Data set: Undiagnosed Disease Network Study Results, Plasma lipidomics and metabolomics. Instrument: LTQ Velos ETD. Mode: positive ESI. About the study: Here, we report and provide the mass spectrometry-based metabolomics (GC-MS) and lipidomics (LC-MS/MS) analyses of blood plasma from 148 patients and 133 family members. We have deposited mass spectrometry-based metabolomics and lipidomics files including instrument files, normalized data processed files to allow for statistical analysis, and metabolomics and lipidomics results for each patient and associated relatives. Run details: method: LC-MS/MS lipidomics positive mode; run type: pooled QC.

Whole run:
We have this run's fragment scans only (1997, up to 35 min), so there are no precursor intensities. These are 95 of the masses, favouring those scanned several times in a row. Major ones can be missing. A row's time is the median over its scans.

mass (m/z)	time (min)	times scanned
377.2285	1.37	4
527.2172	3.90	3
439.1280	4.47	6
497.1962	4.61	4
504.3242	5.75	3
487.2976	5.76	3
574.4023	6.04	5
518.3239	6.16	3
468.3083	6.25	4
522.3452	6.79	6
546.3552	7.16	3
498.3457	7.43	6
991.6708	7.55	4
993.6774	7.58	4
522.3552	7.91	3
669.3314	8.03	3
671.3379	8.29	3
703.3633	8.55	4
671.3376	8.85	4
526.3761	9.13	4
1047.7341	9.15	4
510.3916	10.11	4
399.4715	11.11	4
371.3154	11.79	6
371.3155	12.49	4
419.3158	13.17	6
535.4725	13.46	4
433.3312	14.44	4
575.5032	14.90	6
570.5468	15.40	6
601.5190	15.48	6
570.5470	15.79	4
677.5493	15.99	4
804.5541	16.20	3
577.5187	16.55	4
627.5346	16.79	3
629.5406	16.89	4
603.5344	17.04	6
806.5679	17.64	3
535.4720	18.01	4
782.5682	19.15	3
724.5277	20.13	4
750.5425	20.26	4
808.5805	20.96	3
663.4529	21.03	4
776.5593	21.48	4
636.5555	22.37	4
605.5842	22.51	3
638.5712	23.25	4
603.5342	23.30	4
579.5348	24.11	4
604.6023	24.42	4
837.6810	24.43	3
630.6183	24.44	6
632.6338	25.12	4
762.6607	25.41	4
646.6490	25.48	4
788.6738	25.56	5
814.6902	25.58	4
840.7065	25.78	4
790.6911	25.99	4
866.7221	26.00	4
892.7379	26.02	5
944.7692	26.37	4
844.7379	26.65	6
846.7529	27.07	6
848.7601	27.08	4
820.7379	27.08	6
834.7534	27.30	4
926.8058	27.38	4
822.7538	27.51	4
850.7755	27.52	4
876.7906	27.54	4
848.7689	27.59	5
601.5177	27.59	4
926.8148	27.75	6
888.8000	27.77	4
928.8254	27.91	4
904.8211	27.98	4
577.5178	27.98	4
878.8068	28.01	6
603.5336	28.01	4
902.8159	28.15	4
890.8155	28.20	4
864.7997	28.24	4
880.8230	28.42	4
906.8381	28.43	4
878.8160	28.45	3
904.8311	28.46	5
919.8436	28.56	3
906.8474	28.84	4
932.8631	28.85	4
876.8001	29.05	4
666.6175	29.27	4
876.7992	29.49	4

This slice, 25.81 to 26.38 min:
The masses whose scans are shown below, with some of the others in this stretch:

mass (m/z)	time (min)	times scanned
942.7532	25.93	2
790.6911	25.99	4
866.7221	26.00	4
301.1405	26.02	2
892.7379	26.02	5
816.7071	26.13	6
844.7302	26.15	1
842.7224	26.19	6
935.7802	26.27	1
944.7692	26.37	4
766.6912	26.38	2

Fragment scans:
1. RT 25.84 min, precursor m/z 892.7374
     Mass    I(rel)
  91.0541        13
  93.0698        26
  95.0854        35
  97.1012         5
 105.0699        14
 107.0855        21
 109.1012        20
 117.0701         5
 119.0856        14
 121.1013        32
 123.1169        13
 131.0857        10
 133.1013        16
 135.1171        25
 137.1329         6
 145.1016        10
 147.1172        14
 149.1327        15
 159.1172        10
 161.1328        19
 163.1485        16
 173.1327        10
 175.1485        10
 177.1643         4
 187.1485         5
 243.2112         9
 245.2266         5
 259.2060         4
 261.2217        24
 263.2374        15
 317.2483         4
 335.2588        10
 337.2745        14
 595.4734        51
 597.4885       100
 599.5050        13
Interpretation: Level 3: TG 54:8 | C57H94O6 | [M+NH4]+. Only the total of carbons and double bonds is known.
Peak assignments: 91.0541 C7H7+; 93.0698 C7H9+; 95.0854 C7H11+; 97.1012 C7H13+; 105.0699 C8H9+; 107.0855 C8H11+; 109.1012 C8H13+; 117.0701 C9H9+; 119.0856 C9H11+; 121.1013 C9H13+; 123.1169 C9H15+; 131.0857 C10H11+; 133.1013 C10H13+; 135.1171 C10H15+; 137.1329 C10H17+; 145.1016 C11H13+; 147.1172 C11H15+; 149.1327 C11H17+; 159.1172 C12H15+; 161.1328 C12H17+; 163.1485 C12H19+; 173.1327 C13H17+; 175.1485 C13H19+; 177.1643 C13H21+; 187.1485 C14H19+; 243.2112 C18H27+; 245.2266 C18H29+; 261.2217 C18H29O+; 263.2374 C18H31O+; 317.2483 C21H33O2+; 335.2588 C21H35O3+; 337.2745 C21H37O3+; 595.4734 C39H63O4+; 597.4885 C39H65O4+; 599.5050 C39H67O4+

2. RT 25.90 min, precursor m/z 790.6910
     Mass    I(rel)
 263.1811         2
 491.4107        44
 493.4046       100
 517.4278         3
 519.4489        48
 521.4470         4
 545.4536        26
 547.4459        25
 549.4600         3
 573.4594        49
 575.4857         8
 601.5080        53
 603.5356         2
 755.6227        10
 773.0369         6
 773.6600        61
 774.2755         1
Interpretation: Composition C49H92NO6+; not identified further.

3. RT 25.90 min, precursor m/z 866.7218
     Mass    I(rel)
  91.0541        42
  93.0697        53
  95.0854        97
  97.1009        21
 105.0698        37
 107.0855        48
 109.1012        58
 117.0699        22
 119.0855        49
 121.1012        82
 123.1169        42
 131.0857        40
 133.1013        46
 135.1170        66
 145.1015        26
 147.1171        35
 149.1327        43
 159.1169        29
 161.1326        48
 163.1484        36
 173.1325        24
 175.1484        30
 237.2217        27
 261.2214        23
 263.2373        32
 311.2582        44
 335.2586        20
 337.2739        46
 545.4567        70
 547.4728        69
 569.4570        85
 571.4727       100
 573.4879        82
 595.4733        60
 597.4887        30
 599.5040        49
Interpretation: Level 3: TG 52:7 | C55H92O6 | [M+NH4]+.
Peak assignments: 91.0541 C7H7+; 93.0697 C7H9+; 95.0854 C7H11+; 97.1009 C7H13+; 105.0698 C8H9+; 107.0855 C8H11+; 109.1012 C8H13+; 117.0699 C9H9+; 119.0855 C9H11+; 121.1012 C9H13+; 123.1169 C9H15+; 131.0857 C10H11+; 133.1013 C10H13+; 135.1170 C10H15+; 145.1015 C11H13+; 147.1171 C11H15+; 149.1327 C11H17+; 159.1169 C12H15+; 161.1326 C12H17+; 163.1484 C12H19+; 173.1325 C13H17+; 175.1484 C13H19+; 237.2217 C16H29O+; 261.2214 C18H29O+; 263.2373 C18H31O+; 311.2582 C19H35O3+; 335.2586 C21H35O3+; 337.2739 C21H37O3+; 545.4567 C35H61O4+; 547.4728 C35H63O4+; 569.4570 C37H61O4+; 571.4727 C37H63O4+; 573.4879 C37H65O4+; 595.4733 C39H63O4+; 597.4887 C39H65O4+; 599.5040 C39H67O4+

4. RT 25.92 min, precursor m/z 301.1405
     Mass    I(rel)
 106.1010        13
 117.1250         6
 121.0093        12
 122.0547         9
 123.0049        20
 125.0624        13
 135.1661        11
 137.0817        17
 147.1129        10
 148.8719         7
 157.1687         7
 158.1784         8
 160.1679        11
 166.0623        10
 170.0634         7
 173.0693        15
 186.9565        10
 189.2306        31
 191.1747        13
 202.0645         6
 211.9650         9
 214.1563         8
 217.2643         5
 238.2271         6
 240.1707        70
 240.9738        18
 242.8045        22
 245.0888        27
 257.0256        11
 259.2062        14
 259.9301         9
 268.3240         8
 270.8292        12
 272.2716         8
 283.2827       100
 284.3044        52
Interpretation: Ion formula probably C16H22NaO4+. A better scan would help confirm this. Much of the strong signal is not assigned to this ion.

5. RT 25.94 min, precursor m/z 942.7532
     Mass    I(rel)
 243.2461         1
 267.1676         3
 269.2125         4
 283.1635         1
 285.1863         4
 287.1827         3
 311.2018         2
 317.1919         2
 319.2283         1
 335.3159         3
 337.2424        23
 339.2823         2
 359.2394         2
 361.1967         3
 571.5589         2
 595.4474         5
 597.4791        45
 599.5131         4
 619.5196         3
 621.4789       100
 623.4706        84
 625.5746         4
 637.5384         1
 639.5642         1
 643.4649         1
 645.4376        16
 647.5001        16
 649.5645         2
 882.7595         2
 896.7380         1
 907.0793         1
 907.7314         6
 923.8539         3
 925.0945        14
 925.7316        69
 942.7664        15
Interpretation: Ion formula probably C61H100NO6+.

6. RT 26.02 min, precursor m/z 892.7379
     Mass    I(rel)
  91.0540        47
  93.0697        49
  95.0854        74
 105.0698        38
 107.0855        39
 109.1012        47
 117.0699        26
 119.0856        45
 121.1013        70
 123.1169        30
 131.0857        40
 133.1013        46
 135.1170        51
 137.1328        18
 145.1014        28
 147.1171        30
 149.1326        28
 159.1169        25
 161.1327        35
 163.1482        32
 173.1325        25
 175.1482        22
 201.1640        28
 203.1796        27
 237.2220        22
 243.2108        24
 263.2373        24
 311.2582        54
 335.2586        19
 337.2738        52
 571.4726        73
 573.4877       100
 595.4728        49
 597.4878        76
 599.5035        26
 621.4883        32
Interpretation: Level 3: TG 54:8 | C57H94O6 | [M+NH4]+.
Peak assignments: 91.0540 C7H7+; 93.0697 C7H9+; 95.0854 C7H11+; 105.0698 C8H9+; 107.0855 C8H11+; 109.1012 C8H13+; 117.0699 C9H9+; 119.0856 C9H11+; 121.1013 C9H13+; 123.1169 C9H15+; 131.0857 C10H11+; 133.1013 C10H13+; 135.1170 C10H15+; 137.1328 C10H17+; 145.1014 C11H13+; 147.1171 C11H15+; 149.1326 C11H17+; 159.1169 C12H15+; 161.1327 C12H17+; 163.1482 C12H19+; 173.1325 C13H17+; 175.1482 C13H19+; 201.1640 C15H21+; 203.1796 C15H23+; 237.2220 C16H29O+; 243.2108 C18H27+; 263.2373 C18H31O+; 311.2582 C19H35O3+; 335.2586 C21H35O3+; 337.2738 C21H37O3+; 571.4726 C37H63O4+; 573.4877 C37H65O4+; 595.4728 C39H63O4+; 597.4878 C39H65O4+; 599.5035 C39H67O4+; 621.4883 C41H65O4+

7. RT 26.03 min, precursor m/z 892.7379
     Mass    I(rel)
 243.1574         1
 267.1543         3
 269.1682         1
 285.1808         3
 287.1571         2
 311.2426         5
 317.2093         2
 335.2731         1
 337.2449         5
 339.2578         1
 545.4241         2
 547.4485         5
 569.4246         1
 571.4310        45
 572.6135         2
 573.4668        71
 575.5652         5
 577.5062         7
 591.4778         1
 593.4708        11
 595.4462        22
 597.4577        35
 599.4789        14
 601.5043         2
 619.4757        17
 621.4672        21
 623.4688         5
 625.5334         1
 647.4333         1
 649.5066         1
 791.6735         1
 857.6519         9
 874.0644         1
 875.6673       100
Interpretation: Ion formula probably C57H98NO6+. A better scan would help confirm this. Much of the strong signal is not assigned to this ion.

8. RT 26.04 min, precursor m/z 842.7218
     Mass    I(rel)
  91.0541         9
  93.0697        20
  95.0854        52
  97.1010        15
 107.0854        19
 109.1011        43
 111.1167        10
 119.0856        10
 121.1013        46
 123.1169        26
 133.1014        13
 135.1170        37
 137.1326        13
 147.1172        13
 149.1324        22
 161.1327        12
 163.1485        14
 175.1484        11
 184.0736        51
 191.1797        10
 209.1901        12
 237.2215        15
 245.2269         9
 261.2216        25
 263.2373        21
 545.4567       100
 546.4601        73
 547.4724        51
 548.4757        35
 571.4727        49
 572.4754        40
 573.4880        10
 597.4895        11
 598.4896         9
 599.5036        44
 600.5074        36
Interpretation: Level 3: TG 50:5 | C53H92O6 | [M+NH4]+.
Peak assignments: 91.0541 C7H7+; 93.0697 C7H9+; 95.0854 C7H11+; 97.1010 C7H13+; 107.0854 C8H11+; 109.1011 C8H13+; 111.1167 C8H15+; 119.0856 C9H11+; 121.1013 C9H13+; 123.1169 C9H15+; 133.1014 C10H13+; 135.1170 C10H15+; 137.1326 C10H17+; 147.1172 C11H15+; 149.1324 C11H17+; 161.1327 C12H17+; 163.1485 C12H19+; 175.1484 C13H19+; 191.1797 C14H23+; 209.1901 C14H25O+; 237.2215 C16H29O+; 245.2269 C18H29+; 261.2216 C18H29O+; 263.2373 C18H31O+; 545.4567 C35H61O4+; 547.4724 C35H63O4+; 571.4727 C37H63O4+; 573.4880 C37H65O4+; 597.4895 C39H65O4+; 599.5036 C39H67O4+

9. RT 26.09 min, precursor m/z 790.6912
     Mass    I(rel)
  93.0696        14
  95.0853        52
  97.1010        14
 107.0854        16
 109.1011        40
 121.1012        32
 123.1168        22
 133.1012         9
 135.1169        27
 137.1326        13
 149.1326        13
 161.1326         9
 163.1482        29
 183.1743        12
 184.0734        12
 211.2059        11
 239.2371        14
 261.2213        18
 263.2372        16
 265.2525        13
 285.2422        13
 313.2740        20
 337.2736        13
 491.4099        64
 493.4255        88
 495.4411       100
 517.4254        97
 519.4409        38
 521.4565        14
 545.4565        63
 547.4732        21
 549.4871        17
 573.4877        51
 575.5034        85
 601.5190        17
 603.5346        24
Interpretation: [M+NH4]+ of TG 46:3, C49H88O6 (rule-based lipid annotation).
Peak assignments: 93.0696 C7H9+; 95.0853 C7H11+; 97.1010 C7H13+; 107.0854 C8H11+; 109.1011 C8H13+; 121.1012 C9H13+; 123.1168 C9H15+; 133.1012 C10H13+; 135.1169 C10H15+; 137.1326 C10H17+; 149.1326 C11H17+; 161.1326 C12H17+; 163.1482 C12H19+; 183.1743 C12H23O+; 211.2059 C14H27O+; 239.2371 C16H31O+; 261.2213 C18H29O+; 263.2372 C18H31O+; 265.2525 C18H33O+; 285.2422 C17H33O3+; 313.2740 C19H37O3+; 337.2736 C21H37O3+; 491.4099 C31H55O4+; 493.4255 C31H57O4+; 495.4411 C31H59O4+; 517.4254 C33H57O4+; 519.4409 C33H59O4+; 521.4565 C33H61O4+; 545.4565 C35H61O4+; 547.4732 C35H63O4+; 549.4871 C35H65O4+; 573.4877 C37H65O4+; 575.5034 C37H67O4+; 601.5190 C39H69O4+; 603.5346 C39H71O4+

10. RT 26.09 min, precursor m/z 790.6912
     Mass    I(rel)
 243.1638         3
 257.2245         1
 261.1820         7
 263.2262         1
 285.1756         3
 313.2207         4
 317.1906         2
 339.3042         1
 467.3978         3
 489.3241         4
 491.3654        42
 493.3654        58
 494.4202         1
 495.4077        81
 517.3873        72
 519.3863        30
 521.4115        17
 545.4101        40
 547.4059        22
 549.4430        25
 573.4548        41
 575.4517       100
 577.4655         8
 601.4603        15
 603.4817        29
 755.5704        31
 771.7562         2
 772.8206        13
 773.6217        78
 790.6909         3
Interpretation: Ion formula probably C49H92NO6+. Much of the strong signal is not assigned to this ion.

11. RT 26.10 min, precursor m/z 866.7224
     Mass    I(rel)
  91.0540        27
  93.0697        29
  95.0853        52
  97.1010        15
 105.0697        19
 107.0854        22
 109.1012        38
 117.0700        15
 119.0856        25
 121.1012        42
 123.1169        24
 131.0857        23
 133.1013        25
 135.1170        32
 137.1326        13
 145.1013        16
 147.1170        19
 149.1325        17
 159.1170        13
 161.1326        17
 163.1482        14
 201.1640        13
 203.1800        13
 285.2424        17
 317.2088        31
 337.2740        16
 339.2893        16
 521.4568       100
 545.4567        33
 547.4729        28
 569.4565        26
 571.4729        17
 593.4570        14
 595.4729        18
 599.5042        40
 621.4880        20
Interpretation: [M+NH4]+ of TG 52:7, C55H92O6 (rule-based lipid annotation). Only the total of carbons and double bonds is known.
Peak assignments: 91.0540 C7H7+; 93.0697 C7H9+; 95.0853 C7H11+; 97.1010 C7H13+; 105.0697 C8H9+; 107.0854 C8H11+; 109.1012 C8H13+; 117.0700 C9H9+; 119.0856 C9H11+; 121.1012 C9H13+; 123.1169 C9H15+; 131.0857 C10H11+; 133.1013 C10H13+; 135.1170 C10H15+; 137.1326 C10H17+; 145.1013 C11H13+; 147.1170 C11H15+; 149.1325 C11H17+; 159.1170 C12H15+; 161.1326 C12H17+; 163.1482 C12H19+; 201.1640 C15H21+; 203.1800 C15H23+; 285.2424 C17H33O3+; 337.2740 C21H37O3+; 339.2893 C21H39O3+; 521.4568 C33H61O4+; 545.4567 C35H61O4+; 547.4729 C35H63O4+; 569.4565 C37H61O4+; 571.4729 C37H63O4+; 593.4570 C39H61O4+; 595.4729 C39H63O4+; 599.5042 C39H67O4+; 621.4880 C41H65O4+

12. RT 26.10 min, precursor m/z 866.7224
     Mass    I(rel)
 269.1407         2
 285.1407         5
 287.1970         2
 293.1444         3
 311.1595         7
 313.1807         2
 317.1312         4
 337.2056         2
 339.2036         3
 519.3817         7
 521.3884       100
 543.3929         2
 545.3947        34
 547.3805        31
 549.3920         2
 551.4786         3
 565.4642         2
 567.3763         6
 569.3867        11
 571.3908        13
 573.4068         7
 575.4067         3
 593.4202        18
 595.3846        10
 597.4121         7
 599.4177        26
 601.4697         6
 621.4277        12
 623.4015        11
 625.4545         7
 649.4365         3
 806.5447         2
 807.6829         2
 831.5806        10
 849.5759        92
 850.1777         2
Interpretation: Ion formula probably C55H96NO6+. Much of the strong signal is not assigned to this ion.

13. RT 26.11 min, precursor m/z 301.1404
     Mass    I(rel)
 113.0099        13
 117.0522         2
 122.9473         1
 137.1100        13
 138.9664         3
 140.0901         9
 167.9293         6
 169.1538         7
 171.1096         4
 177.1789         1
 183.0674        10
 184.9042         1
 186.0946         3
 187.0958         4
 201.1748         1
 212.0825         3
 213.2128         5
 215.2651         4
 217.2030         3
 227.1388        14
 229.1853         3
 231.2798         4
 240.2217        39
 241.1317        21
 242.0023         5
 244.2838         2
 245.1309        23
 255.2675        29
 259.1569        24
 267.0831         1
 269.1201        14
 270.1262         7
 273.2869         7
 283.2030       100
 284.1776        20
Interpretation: Ion formula probably C16H22NaO4+. A better scan would help confirm this. Much of the strong signal is not assigned to this ion.

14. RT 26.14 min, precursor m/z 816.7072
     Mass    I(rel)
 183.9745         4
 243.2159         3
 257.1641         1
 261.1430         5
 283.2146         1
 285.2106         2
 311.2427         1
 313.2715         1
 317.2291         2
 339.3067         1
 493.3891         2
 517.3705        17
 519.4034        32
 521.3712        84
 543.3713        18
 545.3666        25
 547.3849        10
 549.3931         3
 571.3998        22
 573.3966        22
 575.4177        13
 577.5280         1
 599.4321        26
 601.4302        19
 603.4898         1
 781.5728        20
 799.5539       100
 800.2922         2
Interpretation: Ion formula probably C51H94NO6+. Much of the strong signal is not assigned to this ion.

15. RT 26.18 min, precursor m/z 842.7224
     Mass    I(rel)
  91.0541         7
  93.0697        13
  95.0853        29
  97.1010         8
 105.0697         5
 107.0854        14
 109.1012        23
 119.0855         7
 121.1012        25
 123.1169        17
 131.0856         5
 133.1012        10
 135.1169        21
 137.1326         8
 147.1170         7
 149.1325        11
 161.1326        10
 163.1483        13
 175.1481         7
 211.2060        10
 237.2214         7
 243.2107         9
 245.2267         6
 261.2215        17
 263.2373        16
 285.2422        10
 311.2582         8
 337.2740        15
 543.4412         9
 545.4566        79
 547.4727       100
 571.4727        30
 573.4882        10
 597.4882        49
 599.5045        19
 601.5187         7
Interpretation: Lipid: TG 50:5 (C53H92O6, [M+NH4]+).
Peak assignments: 91.0541 C7H7+; 93.0697 C7H9+; 95.0853 C7H11+; 97.1010 C7H13+; 105.0697 C8H9+; 107.0854 C8H11+; 109.1012 C8H13+; 119.0855 C9H11+; 121.1012 C9H13+; 123.1169 C9H15+; 131.0856 C10H11+; 133.1012 C10H13+; 135.1169 C10H15+; 137.1326 C10H17+; 147.1170 C11H15+; 149.1325 C11H17+; 161.1326 C12H17+; 163.1483 C12H19+; 175.1481 C13H19+; 211.2060 C14H27O+; 237.2214 C16H29O+; 243.2107 C18H27+; 245.2267 C18H29+; 261.2215 C18H29O+; 263.2373 C18H31O+; 285.2422 C17H33O3+; 311.2582 C19H35O3+; 337.2740 C21H37O3+; 543.4412 C35H59O4+; 545.4566 C35H61O4+; 547.4727 C35H63O4+; 571.4727 C37H63O4+; 573.4882 C37H65O4+; 597.4882 C39H65O4+; 599.5045 C39H67O4+; 601.5187 C39H69O4+

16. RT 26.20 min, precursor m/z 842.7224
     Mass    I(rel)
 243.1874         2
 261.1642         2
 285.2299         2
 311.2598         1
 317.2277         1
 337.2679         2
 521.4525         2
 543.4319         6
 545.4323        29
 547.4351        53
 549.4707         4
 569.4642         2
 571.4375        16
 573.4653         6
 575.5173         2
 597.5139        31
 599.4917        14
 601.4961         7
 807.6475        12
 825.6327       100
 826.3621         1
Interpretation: Ion formula probably C53H96NO6+. Much of the strong signal is not assigned to this ion.

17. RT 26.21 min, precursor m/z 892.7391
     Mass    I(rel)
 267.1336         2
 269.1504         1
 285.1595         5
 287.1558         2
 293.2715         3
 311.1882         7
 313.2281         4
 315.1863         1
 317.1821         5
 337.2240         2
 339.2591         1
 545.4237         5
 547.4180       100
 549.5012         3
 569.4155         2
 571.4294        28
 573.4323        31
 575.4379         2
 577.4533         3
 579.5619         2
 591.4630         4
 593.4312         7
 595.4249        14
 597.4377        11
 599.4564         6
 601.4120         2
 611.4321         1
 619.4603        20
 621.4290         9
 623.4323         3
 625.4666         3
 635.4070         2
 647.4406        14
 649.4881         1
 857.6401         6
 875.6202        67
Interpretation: Composition C57H98NO6+; not identified further. A better scan would help confirm this.

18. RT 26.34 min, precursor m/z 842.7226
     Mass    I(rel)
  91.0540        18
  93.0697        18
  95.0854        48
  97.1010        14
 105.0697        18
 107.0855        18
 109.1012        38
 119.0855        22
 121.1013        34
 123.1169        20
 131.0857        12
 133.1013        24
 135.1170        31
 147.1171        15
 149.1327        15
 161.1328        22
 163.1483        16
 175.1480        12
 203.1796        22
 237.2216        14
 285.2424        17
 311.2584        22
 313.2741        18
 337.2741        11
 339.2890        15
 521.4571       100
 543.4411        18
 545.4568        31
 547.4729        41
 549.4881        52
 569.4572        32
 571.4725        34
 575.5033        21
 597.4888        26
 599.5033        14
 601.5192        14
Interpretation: triacylglycerol; TG 50:5; C53H92O6; [M+NH4]+. Sum composition; the individual chains are not resolved.
Peak assignments: 91.0540 C7H7+; 93.0697 C7H9+; 95.0854 C7H11+; 97.1010 C7H13+; 105.0697 C8H9+; 107.0855 C8H11+; 109.1012 C8H13+; 119.0855 C9H11+; 121.1013 C9H13+; 123.1169 C9H15+; 131.0857 C10H11+; 133.1013 C10H13+; 135.1170 C10H15+; 147.1171 C11H15+; 149.1327 C11H17+; 161.1328 C12H17+; 163.1483 C12H19+; 175.1480 C13H19+; 203.1796 C15H23+; 237.2216 C16H29O+; 285.2424 C17H33O3+; 311.2584 C19H35O3+; 313.2741 C19H37O3+; 337.2741 C21H37O3+; 339.2890 C21H39O3+; 521.4571 C33H61O4+; 543.4411 C35H59O4+; 545.4568 C35H61O4+; 547.4729 C35H63O4+; 549.4881 C35H65O4+; 569.4572 C37H61O4+; 571.4725 C37H63O4+; 575.5033 C37H67O4+; 597.4888 C39H65O4+; 599.5033 C39H67O4+; 601.5192 C39H69O4+

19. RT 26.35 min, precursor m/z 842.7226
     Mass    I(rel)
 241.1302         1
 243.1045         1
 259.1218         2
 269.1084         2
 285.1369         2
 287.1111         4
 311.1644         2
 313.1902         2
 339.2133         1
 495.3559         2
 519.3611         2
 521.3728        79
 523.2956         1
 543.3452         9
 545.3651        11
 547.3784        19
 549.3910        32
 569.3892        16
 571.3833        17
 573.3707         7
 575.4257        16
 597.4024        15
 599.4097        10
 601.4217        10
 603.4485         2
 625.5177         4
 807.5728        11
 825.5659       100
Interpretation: Ion formula probably C53H96NO6+. Much of the strong signal is not assigned to this ion.

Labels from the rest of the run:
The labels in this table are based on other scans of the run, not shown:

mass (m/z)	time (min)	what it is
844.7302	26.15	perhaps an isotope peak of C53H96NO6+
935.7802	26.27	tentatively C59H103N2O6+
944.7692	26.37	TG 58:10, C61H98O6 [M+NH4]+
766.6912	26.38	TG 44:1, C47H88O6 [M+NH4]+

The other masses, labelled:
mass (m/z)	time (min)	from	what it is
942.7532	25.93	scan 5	tentatively C61H100NO6+
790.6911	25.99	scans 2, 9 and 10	TG 46:3, C49H88O6 [M+NH4]+
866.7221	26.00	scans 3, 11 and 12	TG 52:7, C55H92O6 [M+NH4]+
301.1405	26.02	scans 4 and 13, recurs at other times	tentatively C16H22NaO4+ (the spectrum may be mixed) (perhaps background, or a peak's tail)
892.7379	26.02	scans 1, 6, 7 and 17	TG 54:8, C57H94O6 [M+NH4]+
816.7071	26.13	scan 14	tentatively C51H94NO6+ (the spectrum may be mixed)
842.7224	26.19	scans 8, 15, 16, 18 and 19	TG 50:5, C53H92O6 [M+NH4]+